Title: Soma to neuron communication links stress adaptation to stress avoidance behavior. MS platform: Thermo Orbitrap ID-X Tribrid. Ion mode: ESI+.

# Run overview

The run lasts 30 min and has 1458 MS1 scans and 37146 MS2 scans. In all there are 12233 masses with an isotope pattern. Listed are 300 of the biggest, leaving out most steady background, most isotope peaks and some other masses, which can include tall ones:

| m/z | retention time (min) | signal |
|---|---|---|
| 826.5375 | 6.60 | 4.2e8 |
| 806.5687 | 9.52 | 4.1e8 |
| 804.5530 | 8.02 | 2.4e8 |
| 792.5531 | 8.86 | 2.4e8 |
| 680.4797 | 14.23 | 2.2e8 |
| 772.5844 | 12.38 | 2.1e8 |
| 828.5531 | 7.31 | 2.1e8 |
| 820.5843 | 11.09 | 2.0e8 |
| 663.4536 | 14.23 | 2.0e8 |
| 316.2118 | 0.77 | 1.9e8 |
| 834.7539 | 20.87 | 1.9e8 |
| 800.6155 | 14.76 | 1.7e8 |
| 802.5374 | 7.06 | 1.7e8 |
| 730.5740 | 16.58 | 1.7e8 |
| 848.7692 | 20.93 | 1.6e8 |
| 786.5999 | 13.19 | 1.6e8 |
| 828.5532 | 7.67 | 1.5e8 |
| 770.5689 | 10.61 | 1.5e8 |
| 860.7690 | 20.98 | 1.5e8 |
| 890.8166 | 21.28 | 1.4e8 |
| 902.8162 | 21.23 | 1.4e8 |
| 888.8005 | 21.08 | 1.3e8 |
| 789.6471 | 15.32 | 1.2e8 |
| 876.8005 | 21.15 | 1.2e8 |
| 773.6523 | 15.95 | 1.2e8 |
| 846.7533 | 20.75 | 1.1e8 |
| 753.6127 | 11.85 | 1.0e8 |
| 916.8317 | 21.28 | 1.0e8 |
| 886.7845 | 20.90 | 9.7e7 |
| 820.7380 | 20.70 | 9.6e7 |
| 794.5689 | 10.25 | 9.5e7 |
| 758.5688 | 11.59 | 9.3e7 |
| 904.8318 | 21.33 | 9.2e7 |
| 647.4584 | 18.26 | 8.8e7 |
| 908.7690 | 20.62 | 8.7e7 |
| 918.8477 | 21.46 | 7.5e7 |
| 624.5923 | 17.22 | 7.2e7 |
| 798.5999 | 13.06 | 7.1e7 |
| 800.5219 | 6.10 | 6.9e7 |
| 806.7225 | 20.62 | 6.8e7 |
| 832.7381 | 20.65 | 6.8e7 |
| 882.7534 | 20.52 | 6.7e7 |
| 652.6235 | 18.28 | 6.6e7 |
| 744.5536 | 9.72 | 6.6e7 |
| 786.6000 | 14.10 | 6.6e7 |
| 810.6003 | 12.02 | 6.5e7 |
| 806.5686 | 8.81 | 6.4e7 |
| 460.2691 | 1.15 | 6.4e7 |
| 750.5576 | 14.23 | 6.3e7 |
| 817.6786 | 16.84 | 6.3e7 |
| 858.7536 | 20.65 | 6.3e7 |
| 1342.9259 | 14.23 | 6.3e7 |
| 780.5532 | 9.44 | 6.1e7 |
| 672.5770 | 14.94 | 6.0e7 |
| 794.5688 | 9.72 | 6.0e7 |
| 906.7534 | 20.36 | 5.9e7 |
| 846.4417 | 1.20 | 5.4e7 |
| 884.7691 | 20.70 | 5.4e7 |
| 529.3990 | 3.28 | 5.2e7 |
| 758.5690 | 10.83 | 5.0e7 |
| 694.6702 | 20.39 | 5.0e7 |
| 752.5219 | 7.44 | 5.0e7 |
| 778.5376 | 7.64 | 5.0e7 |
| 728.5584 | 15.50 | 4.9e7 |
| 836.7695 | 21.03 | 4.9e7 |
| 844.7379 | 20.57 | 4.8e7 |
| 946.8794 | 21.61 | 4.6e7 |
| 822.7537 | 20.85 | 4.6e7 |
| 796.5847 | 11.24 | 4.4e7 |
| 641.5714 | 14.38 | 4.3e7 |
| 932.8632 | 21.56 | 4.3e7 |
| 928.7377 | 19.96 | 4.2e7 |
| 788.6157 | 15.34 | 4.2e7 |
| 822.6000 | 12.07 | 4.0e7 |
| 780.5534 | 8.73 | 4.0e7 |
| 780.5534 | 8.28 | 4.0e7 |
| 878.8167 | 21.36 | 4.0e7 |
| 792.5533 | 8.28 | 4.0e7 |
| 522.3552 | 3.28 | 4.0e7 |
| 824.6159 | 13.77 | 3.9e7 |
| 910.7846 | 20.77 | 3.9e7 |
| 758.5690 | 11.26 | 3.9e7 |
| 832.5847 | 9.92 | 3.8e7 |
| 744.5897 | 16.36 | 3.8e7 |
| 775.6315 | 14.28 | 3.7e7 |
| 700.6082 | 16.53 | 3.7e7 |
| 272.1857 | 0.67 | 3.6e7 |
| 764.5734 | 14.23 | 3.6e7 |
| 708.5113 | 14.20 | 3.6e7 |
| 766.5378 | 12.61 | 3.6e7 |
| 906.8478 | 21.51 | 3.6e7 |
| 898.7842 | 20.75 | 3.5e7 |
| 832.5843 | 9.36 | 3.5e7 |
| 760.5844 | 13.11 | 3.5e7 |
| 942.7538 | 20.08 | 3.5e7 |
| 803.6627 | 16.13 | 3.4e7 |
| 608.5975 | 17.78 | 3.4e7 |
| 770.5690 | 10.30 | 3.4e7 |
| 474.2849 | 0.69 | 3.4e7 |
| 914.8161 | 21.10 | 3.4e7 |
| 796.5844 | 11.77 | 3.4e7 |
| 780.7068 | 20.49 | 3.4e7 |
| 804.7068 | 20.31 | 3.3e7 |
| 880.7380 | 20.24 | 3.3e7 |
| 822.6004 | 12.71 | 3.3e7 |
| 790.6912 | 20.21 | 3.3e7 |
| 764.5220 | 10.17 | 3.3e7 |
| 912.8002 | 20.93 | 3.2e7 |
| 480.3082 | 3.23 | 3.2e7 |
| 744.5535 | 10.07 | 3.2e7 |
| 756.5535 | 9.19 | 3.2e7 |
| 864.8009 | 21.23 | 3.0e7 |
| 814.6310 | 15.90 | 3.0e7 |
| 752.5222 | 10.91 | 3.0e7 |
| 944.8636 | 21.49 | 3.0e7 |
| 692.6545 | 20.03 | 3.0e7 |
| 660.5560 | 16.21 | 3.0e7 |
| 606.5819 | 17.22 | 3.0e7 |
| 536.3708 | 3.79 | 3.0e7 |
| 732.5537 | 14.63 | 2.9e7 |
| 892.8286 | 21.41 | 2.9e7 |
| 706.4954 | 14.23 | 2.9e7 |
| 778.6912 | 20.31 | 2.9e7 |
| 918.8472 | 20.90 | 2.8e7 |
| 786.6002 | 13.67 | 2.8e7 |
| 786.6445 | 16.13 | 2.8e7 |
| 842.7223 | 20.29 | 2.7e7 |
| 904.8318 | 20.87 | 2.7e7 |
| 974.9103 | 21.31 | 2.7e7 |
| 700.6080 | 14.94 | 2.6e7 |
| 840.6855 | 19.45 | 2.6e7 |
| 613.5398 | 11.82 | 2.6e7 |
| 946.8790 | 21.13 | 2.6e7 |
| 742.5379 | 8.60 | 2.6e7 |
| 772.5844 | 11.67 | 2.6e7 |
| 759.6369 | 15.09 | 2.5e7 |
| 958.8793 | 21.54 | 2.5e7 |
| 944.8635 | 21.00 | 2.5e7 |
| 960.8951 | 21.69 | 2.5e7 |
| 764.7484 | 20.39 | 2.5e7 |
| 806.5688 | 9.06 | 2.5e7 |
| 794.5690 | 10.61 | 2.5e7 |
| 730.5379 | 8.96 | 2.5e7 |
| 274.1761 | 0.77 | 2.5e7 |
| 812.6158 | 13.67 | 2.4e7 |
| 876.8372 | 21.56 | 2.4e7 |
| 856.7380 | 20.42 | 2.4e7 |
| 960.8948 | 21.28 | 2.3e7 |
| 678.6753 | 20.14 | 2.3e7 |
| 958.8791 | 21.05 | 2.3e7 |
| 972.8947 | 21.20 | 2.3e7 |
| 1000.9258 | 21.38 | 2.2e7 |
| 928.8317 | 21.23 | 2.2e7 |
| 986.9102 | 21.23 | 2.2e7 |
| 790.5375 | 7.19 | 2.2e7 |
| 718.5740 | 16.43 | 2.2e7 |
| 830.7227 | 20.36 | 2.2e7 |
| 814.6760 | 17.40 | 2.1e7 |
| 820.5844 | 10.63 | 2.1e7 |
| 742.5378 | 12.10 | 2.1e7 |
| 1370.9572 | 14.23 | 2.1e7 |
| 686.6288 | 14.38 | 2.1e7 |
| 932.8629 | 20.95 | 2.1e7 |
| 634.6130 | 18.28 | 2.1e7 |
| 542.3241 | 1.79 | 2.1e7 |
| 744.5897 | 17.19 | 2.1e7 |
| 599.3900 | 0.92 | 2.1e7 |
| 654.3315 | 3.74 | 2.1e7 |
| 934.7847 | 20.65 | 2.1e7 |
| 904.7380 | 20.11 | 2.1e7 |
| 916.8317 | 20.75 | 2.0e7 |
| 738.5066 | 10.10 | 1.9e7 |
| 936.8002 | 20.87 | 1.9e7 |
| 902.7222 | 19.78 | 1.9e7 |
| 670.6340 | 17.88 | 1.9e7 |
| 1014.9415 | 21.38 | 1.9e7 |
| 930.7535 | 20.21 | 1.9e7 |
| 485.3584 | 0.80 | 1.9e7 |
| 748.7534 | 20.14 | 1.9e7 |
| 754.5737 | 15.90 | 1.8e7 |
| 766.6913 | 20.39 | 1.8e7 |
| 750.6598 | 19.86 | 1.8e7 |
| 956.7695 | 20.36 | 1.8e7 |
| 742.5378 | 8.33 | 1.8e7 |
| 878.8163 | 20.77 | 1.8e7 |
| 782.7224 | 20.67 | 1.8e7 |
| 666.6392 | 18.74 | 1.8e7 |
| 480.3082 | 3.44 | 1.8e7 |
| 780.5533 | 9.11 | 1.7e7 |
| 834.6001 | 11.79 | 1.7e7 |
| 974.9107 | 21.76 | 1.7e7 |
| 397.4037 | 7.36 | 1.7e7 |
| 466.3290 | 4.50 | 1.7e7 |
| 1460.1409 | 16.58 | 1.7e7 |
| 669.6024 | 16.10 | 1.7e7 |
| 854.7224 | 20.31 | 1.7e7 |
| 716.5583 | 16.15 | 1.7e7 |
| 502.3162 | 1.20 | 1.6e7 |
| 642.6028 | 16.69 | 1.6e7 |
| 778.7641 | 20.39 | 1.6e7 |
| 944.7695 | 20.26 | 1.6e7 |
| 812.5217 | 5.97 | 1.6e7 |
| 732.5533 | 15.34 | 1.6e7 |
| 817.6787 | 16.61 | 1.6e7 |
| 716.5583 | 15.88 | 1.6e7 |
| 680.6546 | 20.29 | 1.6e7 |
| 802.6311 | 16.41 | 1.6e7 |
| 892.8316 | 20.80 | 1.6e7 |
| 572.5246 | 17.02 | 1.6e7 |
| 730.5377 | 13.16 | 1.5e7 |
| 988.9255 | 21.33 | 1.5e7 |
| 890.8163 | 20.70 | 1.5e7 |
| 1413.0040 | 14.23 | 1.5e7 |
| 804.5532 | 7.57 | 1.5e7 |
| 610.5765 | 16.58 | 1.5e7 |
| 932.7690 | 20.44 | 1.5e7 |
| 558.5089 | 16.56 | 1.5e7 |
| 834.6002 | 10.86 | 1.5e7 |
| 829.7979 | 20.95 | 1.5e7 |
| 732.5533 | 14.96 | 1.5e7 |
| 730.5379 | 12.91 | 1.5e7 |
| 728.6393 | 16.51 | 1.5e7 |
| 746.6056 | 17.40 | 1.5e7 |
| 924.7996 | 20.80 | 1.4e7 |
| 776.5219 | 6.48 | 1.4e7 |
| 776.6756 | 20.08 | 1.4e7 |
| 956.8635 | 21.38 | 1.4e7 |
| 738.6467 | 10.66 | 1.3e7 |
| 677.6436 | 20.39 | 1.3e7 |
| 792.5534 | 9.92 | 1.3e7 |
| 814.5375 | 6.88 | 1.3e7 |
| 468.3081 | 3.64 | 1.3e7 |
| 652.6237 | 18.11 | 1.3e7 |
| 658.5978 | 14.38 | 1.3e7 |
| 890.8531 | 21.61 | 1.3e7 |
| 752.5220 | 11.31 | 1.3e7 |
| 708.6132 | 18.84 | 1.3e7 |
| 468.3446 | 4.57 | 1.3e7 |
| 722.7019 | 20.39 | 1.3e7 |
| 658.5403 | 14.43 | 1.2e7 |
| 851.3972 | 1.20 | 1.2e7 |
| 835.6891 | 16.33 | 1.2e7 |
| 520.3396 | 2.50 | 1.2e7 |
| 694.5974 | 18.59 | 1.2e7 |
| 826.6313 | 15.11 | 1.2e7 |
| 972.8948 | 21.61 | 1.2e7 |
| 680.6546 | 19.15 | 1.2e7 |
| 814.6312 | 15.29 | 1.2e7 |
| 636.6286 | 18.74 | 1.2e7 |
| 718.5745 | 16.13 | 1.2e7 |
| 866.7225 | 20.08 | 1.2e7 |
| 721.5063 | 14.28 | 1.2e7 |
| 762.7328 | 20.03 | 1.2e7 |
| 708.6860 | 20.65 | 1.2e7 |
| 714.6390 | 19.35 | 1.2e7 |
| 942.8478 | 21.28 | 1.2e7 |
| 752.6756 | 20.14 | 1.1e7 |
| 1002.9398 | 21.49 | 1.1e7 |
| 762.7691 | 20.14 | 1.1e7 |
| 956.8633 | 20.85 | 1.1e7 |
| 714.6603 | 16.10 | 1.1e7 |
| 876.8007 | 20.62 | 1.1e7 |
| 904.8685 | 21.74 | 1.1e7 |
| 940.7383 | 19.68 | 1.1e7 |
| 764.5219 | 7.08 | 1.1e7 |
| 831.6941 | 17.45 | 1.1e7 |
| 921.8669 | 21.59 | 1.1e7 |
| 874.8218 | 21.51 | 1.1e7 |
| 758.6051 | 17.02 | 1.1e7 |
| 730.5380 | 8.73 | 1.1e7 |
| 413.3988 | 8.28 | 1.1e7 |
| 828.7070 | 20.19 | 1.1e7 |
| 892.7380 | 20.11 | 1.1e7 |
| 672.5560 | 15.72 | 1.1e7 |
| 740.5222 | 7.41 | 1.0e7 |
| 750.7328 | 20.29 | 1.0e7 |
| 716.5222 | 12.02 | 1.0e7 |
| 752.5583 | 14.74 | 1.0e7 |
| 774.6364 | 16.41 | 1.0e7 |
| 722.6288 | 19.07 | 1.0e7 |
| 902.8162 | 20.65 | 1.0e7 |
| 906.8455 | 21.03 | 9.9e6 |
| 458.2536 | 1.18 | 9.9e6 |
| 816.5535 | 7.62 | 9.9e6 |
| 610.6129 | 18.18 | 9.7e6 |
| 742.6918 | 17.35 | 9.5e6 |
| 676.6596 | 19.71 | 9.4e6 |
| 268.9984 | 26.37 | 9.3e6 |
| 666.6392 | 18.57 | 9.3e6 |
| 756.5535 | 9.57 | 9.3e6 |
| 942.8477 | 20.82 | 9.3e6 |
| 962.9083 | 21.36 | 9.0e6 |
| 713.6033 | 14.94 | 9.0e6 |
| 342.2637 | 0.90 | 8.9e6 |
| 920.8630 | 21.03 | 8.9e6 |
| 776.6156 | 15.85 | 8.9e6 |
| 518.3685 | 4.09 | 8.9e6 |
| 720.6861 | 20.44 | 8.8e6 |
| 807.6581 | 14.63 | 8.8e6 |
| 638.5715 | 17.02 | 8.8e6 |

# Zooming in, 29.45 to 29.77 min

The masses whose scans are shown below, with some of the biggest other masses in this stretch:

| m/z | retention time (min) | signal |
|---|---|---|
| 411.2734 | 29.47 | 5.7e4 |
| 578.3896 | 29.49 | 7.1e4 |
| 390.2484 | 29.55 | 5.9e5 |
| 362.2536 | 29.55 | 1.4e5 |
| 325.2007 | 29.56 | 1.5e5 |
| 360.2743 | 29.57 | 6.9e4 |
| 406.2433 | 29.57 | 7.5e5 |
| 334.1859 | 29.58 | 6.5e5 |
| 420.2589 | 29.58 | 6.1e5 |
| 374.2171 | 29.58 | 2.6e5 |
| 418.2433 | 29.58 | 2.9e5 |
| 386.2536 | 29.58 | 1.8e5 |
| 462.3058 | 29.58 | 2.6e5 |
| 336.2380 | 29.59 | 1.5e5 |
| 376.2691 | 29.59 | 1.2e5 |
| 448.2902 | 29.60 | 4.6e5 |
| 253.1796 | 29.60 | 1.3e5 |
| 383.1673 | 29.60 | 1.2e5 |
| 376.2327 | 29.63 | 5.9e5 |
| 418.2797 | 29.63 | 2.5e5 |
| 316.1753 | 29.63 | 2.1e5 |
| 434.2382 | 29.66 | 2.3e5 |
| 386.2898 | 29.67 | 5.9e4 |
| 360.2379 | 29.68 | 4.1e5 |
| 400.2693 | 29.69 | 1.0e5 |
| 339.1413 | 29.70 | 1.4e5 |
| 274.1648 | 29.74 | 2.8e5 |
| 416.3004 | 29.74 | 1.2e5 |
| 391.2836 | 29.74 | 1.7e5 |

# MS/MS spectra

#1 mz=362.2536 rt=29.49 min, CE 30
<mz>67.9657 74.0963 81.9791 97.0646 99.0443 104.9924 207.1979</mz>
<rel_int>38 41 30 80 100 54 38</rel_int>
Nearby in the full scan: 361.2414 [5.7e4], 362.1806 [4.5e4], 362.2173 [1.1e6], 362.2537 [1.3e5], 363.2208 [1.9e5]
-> Ion formula probably C18H36NO6+. (p = 0.66) The spectrum may be mixed.
Peak assignments: 99.0443 C5H7O2+; 97.0646 C6H9O+; 74.0963 C4H12N+

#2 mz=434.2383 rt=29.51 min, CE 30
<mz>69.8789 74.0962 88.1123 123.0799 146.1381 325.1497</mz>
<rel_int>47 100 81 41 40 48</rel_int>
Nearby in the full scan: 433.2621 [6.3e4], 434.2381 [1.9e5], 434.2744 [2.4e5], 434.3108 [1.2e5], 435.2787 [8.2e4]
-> Ion formula probably C20H36NO9+. This scan alone may not settle the call. (p = 0.77) The spectrum may be mixed.
Peak assignments: 123.0799 C8H11O+; 88.1123 C5H14N+; 74.0962 C4H12N+

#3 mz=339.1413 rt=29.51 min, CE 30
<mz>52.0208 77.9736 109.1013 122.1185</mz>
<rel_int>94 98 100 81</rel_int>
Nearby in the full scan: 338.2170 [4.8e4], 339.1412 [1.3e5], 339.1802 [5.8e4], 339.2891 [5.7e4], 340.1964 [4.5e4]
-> Composition C15H24NaO7+; not identified further. Another ion of the same compound would help confirm this. Some main peaks are unassigned, so the spectrum may be mixed. The spectrum may be mixed.

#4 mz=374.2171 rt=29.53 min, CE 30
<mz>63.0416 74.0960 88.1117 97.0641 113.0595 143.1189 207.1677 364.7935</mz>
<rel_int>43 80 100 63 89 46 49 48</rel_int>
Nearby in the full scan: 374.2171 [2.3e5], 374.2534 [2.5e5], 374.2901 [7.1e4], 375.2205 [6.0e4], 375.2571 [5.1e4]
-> Ion formula probably C18H32NO7+. This scan alone may not settle the call. (p = 0.73) The spectrum may be mixed.
Peak assignments: 113.0595 C6H9O2+; 97.0641 C6H9O+; 88.1117 C5H14N+; 74.0960 C4H12N+

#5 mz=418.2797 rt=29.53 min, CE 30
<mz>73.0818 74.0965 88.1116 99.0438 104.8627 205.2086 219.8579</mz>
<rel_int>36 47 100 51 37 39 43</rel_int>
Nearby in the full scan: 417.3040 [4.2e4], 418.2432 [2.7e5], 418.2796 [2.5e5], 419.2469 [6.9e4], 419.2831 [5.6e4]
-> Ion formula probably C21H40NO7+. This scan alone may not settle the call. (p = 0.88) The spectrum may be mixed.
Peak assignments: 99.0438 C5H7O2+; 88.1116 C5H14N+; 74.0965 C4H12N+

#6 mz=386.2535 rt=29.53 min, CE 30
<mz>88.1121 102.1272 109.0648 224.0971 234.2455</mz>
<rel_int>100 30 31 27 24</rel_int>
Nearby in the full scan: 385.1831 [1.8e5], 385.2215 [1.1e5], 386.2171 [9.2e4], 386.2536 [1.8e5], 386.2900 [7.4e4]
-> Ion formula probably C20H36NO6+. (p = 0.89) The spectrum may be mixed.
Peak assignments: 109.0648 C7H9O+; 102.1272 C6H16N+; 88.1121 C5H14N+

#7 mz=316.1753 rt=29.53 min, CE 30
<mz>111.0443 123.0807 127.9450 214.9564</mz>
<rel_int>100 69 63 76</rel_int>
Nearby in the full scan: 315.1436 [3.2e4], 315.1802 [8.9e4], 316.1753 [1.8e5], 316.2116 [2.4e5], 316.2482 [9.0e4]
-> Ion formula probably C15H26NO6+. (p = 0.79) The spectrum may be mixed.
Peak assignments: 123.0807 C8H11O+; 111.0443 C6H7O2+

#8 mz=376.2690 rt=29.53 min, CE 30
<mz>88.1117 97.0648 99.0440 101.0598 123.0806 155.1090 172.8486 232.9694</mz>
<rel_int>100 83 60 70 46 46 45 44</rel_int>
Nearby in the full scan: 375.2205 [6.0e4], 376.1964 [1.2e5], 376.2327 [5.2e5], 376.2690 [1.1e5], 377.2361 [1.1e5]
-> Ion formula probably C19H38NO6+. (p = 0.62) The spectrum may be mixed.
Peak assignments: 123.0806 C8H11O+; 101.0598 C5H9O2+; 99.0440 C5H7O2+; 97.0648 C6H9O+; 88.1117 C5H14N+

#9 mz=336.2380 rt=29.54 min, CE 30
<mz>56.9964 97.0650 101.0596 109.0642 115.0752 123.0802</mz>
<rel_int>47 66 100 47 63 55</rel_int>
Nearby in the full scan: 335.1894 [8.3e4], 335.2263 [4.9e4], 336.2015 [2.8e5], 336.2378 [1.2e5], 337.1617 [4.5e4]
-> Ion formula probably C16H34NO6+. (p = 0.73) The spectrum may be mixed.
Peak assignments: 123.0802 C8H11O+; 115.0752 C6H11O2+; 109.0642 C7H9O+; 101.0596 C5H9O2+; 97.0650 C6H9O+; 56.9964 C2HO2+

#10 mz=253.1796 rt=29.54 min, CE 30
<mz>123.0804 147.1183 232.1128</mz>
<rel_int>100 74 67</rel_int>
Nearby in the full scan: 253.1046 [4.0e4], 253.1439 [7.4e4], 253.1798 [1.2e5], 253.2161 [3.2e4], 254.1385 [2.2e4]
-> Composition C15H25O3+; not identified further. The spectrum may be mixed.

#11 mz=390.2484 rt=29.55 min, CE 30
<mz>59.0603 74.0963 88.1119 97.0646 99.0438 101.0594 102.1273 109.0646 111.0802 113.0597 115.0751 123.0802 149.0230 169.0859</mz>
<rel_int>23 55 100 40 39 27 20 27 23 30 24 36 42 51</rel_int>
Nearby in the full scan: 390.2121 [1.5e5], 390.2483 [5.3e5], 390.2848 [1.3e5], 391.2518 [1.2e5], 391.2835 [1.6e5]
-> Ion formula probably C19H36NO7+. This scan alone may not settle the call. (p = 0.83).
Peak assignments: 169.0859 C9H13O3+; 149.0230 C8H5O3+; 123.0802 C8H11O+; 115.0751 C6H11O2+; 113.0597 C6H9O2+; 111.0802 C7H11O+; 109.0646 C7H9O+; 102.1273 C6H16N+; 101.0594 C5H9O2+; 99.0438 C5H7O2+; 97.0646 C6H9O+; 88.1119 C5H14N+; 74.0963 C4H12N+

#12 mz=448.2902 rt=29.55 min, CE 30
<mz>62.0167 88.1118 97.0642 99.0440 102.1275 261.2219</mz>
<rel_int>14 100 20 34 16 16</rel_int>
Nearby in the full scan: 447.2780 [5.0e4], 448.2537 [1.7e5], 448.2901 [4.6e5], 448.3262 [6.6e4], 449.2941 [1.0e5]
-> Candidate ion formulas, none certain: C22H42NO8+ 0.84. If C22H42NO8+: peaks explained: 102.1275 C6H16N+, 99.0440 C5H7O2+, 97.0642 C6H9O+, 88.1118 C5H14N+. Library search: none.

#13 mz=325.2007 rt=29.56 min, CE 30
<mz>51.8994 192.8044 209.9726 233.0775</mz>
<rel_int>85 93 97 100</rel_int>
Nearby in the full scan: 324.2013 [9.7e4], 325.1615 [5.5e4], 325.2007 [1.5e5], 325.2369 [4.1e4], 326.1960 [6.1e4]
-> Composition C18H29O5+; not identified further. This scan alone may not settle the call. Some main peaks are unassigned, so the spectrum may be mixed. The spectrum may be mixed.

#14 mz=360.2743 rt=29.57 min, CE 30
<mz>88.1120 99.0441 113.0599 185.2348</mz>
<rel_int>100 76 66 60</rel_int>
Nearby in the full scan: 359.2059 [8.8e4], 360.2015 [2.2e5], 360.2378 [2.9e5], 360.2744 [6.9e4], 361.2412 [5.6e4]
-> Ion formula probably C19H38NO5+. (p = 0.90) The spectrum may be mixed.
Peak assignments: 113.0599 C6H9O2+; 99.0441 C5H7O2+; 88.1120 C5H14N+

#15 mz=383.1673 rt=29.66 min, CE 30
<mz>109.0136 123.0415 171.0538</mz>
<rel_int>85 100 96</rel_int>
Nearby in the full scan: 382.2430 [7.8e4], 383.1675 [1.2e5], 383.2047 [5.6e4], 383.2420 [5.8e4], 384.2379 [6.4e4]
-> Ion formula probably C17H28NaO8+. Another ion of the same compound would help confirm this. (p = 0.89) The spectrum may be mixed.
Peak assignments: 123.0415 C5H8NaO2+; 109.0136 C2H5O5+

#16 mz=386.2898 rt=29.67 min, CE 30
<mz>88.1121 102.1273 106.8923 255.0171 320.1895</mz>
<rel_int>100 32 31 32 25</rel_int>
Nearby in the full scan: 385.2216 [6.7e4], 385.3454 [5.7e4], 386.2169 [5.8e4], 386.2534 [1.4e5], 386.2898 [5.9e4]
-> Ion formula probably C21H40NO5+. (p = 0.89) The spectrum may be mixed.
Ranked candidates for C21H36O5 [M+NH4]+: 0.26 Carboprost, CCCCCC(C)(O)C=CC1C(O)CC(O)C1CC=CCCCC(=O)O; 0.74 none of these
Peak assignments: 102.1273 C6H16N+; 88.1121 C5H14N+

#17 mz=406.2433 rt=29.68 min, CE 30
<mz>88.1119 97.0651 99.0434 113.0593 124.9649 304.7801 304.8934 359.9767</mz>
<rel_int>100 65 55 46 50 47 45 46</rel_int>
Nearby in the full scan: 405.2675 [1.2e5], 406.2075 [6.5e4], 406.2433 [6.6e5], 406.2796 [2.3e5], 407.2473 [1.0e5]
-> Ion formula probably C19H36NO8+. This scan alone may not settle the call. (p = 0.75).
Peak assignments: 113.0593 C6H9O2+; 99.0434 C5H7O2+; 97.0651 C6H9O+

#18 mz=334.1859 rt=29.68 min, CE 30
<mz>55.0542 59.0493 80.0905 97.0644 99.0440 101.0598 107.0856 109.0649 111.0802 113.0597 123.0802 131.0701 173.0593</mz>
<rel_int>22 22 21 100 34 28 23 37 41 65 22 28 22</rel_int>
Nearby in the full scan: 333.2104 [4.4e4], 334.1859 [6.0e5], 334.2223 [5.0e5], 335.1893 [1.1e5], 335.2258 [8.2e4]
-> C15H28NO7+; most likely C15H24O7 as [M+NH4]+. No structure assigned. (p = 0.77) The spectrum may be mixed.
Peak assignments: 173.0593 C11H9O2+; 131.0701 C6H11O3+; 123.0802 C8H11O+; 113.0597 C6H9O2+; 111.0802 C7H11O+; 109.0649 C7H9O+; 107.0856 C8H11+; 101.0598 C5H9O2+; 99.0440 C5H7O2+; 97.0644 C6H9O+; 59.0493 C3H7O+; 55.0542 C4H7+

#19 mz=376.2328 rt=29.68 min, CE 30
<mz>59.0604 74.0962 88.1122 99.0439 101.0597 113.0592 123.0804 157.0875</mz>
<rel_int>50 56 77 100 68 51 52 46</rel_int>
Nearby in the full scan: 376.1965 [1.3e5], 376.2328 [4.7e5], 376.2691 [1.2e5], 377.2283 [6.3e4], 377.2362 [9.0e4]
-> Ion formula probably C18H34NO7+. This scan alone may not settle the call. (p = 0.79).
Peak assignments: 157.0875 C11H11N+•; 123.0804 C8H11O+; 113.0592 C6H9O2+; 101.0597 C5H9O2+; 99.0439 C5H7O2+; 88.1122 C5H14N+; 74.0962 C4H12N+

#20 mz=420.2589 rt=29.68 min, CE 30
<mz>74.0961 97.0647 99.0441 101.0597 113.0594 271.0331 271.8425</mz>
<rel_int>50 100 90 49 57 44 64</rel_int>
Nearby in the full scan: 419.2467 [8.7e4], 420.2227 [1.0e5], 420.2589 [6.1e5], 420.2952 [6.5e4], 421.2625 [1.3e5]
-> Ion formula probably C20H38NO8+. (p = 0.77).
Peak assignments: 113.0594 C6H9O2+; 101.0597 C5H9O2+; 99.0441 C5H7O2+; 97.0647 C6H9O+; 74.0961 C4H12N+

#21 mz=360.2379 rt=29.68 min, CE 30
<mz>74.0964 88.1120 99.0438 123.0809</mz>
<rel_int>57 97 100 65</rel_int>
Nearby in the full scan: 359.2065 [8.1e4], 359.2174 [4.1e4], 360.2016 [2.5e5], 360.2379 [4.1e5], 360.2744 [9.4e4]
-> Ion formula probably C18H34NO6+. (p = 0.90).
Peak assignments: 123.0809 C8H11O+; 99.0438 C5H7O2+; 88.1120 C5H14N+; 74.0964 C4H12N+

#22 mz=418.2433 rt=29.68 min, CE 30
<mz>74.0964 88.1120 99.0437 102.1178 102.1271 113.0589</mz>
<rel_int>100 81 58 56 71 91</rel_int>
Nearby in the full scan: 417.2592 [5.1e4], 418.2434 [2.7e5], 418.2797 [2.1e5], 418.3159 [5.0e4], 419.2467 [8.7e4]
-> Ion formula probably C20H36NO8+. This scan alone may not settle the call. (p = 0.83) The spectrum may be mixed.
Peak assignments: 113.0589 C6H9O2+; 102.1271 C6H16N+; 99.0437 C5H7O2+; 88.1120 C5H14N+; 74.0964 C4H12N+

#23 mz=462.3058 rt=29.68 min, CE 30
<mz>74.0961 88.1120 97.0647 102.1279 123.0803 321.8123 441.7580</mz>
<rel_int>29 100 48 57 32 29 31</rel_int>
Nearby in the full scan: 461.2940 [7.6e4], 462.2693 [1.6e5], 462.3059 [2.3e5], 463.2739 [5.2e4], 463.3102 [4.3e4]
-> Ion formula probably C23H44NO8+. Another ion of the same compound would help confirm this. (p = 0.66) The spectrum may be mixed.
Peak assignments: 123.0803 C8H11O+; 102.1279 C6H16N+; 97.0647 C6H9O+; 88.1120 C5H14N+; 74.0961 C4H12N+

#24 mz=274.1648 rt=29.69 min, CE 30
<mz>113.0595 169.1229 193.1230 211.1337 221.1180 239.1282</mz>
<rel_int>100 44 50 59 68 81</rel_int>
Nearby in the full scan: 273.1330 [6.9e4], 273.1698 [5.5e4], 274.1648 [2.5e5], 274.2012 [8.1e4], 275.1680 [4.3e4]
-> Composition C13H24NO5+; not identified further. This scan alone may not settle the call. (p = 0.94).
Peak assignments: 239.1282 C13H19O4+ loss of H2O + NH3; 169.1229 C10H17O2+; 113.0595 C6H9O2+

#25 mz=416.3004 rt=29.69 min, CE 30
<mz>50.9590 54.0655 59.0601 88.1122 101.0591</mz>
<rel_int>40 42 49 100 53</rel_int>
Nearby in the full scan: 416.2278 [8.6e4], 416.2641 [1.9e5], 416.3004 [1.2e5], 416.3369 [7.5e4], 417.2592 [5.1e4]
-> Ion formula probably C22H42NO6+. This scan alone may not settle the call. (p = 0.71) The spectrum may be mixed.
Peak assignments: 101.0591 C5H9O2+; 88.1122 C5H14N+

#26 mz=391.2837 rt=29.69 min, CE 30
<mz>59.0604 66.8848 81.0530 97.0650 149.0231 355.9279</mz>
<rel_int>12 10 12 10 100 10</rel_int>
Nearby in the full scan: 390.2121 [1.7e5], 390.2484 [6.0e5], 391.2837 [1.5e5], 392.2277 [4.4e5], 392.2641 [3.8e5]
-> Ion formula probably C24H39O4+. (p = 0.65) The spectrum may be mixed.
Peak assignments: 149.0231 C8H5O3+; 97.0650 C6H9O+

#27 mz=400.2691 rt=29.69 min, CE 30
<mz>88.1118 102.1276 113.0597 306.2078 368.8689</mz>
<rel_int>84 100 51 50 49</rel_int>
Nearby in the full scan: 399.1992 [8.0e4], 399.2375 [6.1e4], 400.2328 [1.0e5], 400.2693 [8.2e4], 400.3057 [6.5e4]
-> Ion formula probably C21H38NO6+. Another ion of the same compound would help confirm this. (p = 0.84) The spectrum may be mixed.
Peak assignments: 113.0597 C6H9O2+; 102.1276 C6H16N+; 88.1118 C5H14N+

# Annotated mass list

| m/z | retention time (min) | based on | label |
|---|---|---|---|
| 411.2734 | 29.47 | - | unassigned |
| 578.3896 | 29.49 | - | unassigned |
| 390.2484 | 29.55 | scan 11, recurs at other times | tentatively C19H36NO7+ (perhaps background, or a peak's tail) |
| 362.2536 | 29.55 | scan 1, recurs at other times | tentatively C18H36NO6+ (the spectrum may be mixed) (perhaps background, or a peak's tail) |
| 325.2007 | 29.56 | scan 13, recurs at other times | probably C18H29O5+ (the spectrum may be mixed) (perhaps background, or a peak's tail) |
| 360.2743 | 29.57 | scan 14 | tentatively C19H38NO5+ (the spectrum may be mixed) |
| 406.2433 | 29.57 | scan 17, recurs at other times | tentatively C19H36NO8+ (perhaps background, or a peak's tail) |
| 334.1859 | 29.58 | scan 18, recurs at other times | probably C15H24O7 [M+NH4]+ (the spectrum may be mixed) (perhaps background, or a peak's tail) |
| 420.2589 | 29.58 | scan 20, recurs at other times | tentatively C20H38NO8+ (perhaps background, or a peak's tail) |
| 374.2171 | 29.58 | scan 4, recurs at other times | tentatively C18H32NO7+ (the spectrum may be mixed) (perhaps background, or a peak's tail) |
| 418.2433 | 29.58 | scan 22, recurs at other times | tentatively C20H36NO8+ (the spectrum may be mixed) (perhaps background, or a peak's tail) |
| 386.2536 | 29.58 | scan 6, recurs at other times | tentatively C20H36NO6+ (the spectrum may be mixed) (perhaps background, or a peak's tail) |
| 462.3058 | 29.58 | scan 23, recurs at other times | tentatively C23H44NO8+ (the spectrum may be mixed) (perhaps background, or a peak's tail) |
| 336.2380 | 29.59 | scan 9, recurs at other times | tentatively C16H34NO6+ (the spectrum may be mixed) (perhaps background, or a peak's tail) |
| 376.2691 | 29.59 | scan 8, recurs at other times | tentatively C19H38NO6+ (the spectrum may be mixed) (perhaps background, or a peak's tail) |
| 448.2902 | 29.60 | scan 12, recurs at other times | unassigned (perhaps background, or a peak's tail) |
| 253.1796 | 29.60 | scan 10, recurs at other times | probably C15H25O3+ (the spectrum may be mixed) (perhaps background, or a peak's tail) |
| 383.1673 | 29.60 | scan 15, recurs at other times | tentatively C17H28NaO8+ (the spectrum may be mixed) (perhaps background, or a peak's tail) |
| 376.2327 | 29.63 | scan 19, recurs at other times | tentatively C18H34NO7+ (perhaps background, or a peak's tail) |
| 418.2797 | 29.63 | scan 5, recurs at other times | tentatively C21H40NO7+ (the spectrum may be mixed) (perhaps background, or a peak's tail) |
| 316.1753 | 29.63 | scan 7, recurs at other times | tentatively C15H26NO6+ (the spectrum may be mixed) (perhaps background, or a peak's tail) |
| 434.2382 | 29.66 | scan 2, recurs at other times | tentatively C20H36NO9+ (the spectrum may be mixed) (perhaps background, or a peak's tail) |
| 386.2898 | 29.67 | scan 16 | tentatively C21H40NO5+ (the spectrum may be mixed) |
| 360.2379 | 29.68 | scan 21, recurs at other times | tentatively C18H34NO6+ (perhaps background, or a peak's tail) |
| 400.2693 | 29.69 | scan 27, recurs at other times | tentatively C21H38NO6+ (the spectrum may be mixed) (perhaps background, or a peak's tail) |
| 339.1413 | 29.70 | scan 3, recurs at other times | probably C15H24NaO7+ (the spectrum may be mixed) (perhaps background, or a peak's tail) |
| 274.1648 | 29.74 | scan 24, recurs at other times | probably C13H24NO5+ (perhaps background, or a peak's tail) |
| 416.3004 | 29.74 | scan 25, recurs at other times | tentatively C22H42NO6+ (the spectrum may be mixed) (perhaps background, or a peak's tail) |
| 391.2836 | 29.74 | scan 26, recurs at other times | tentatively C24H39O4+ (the spectrum may be mixed) (perhaps background, or a peak's tail) |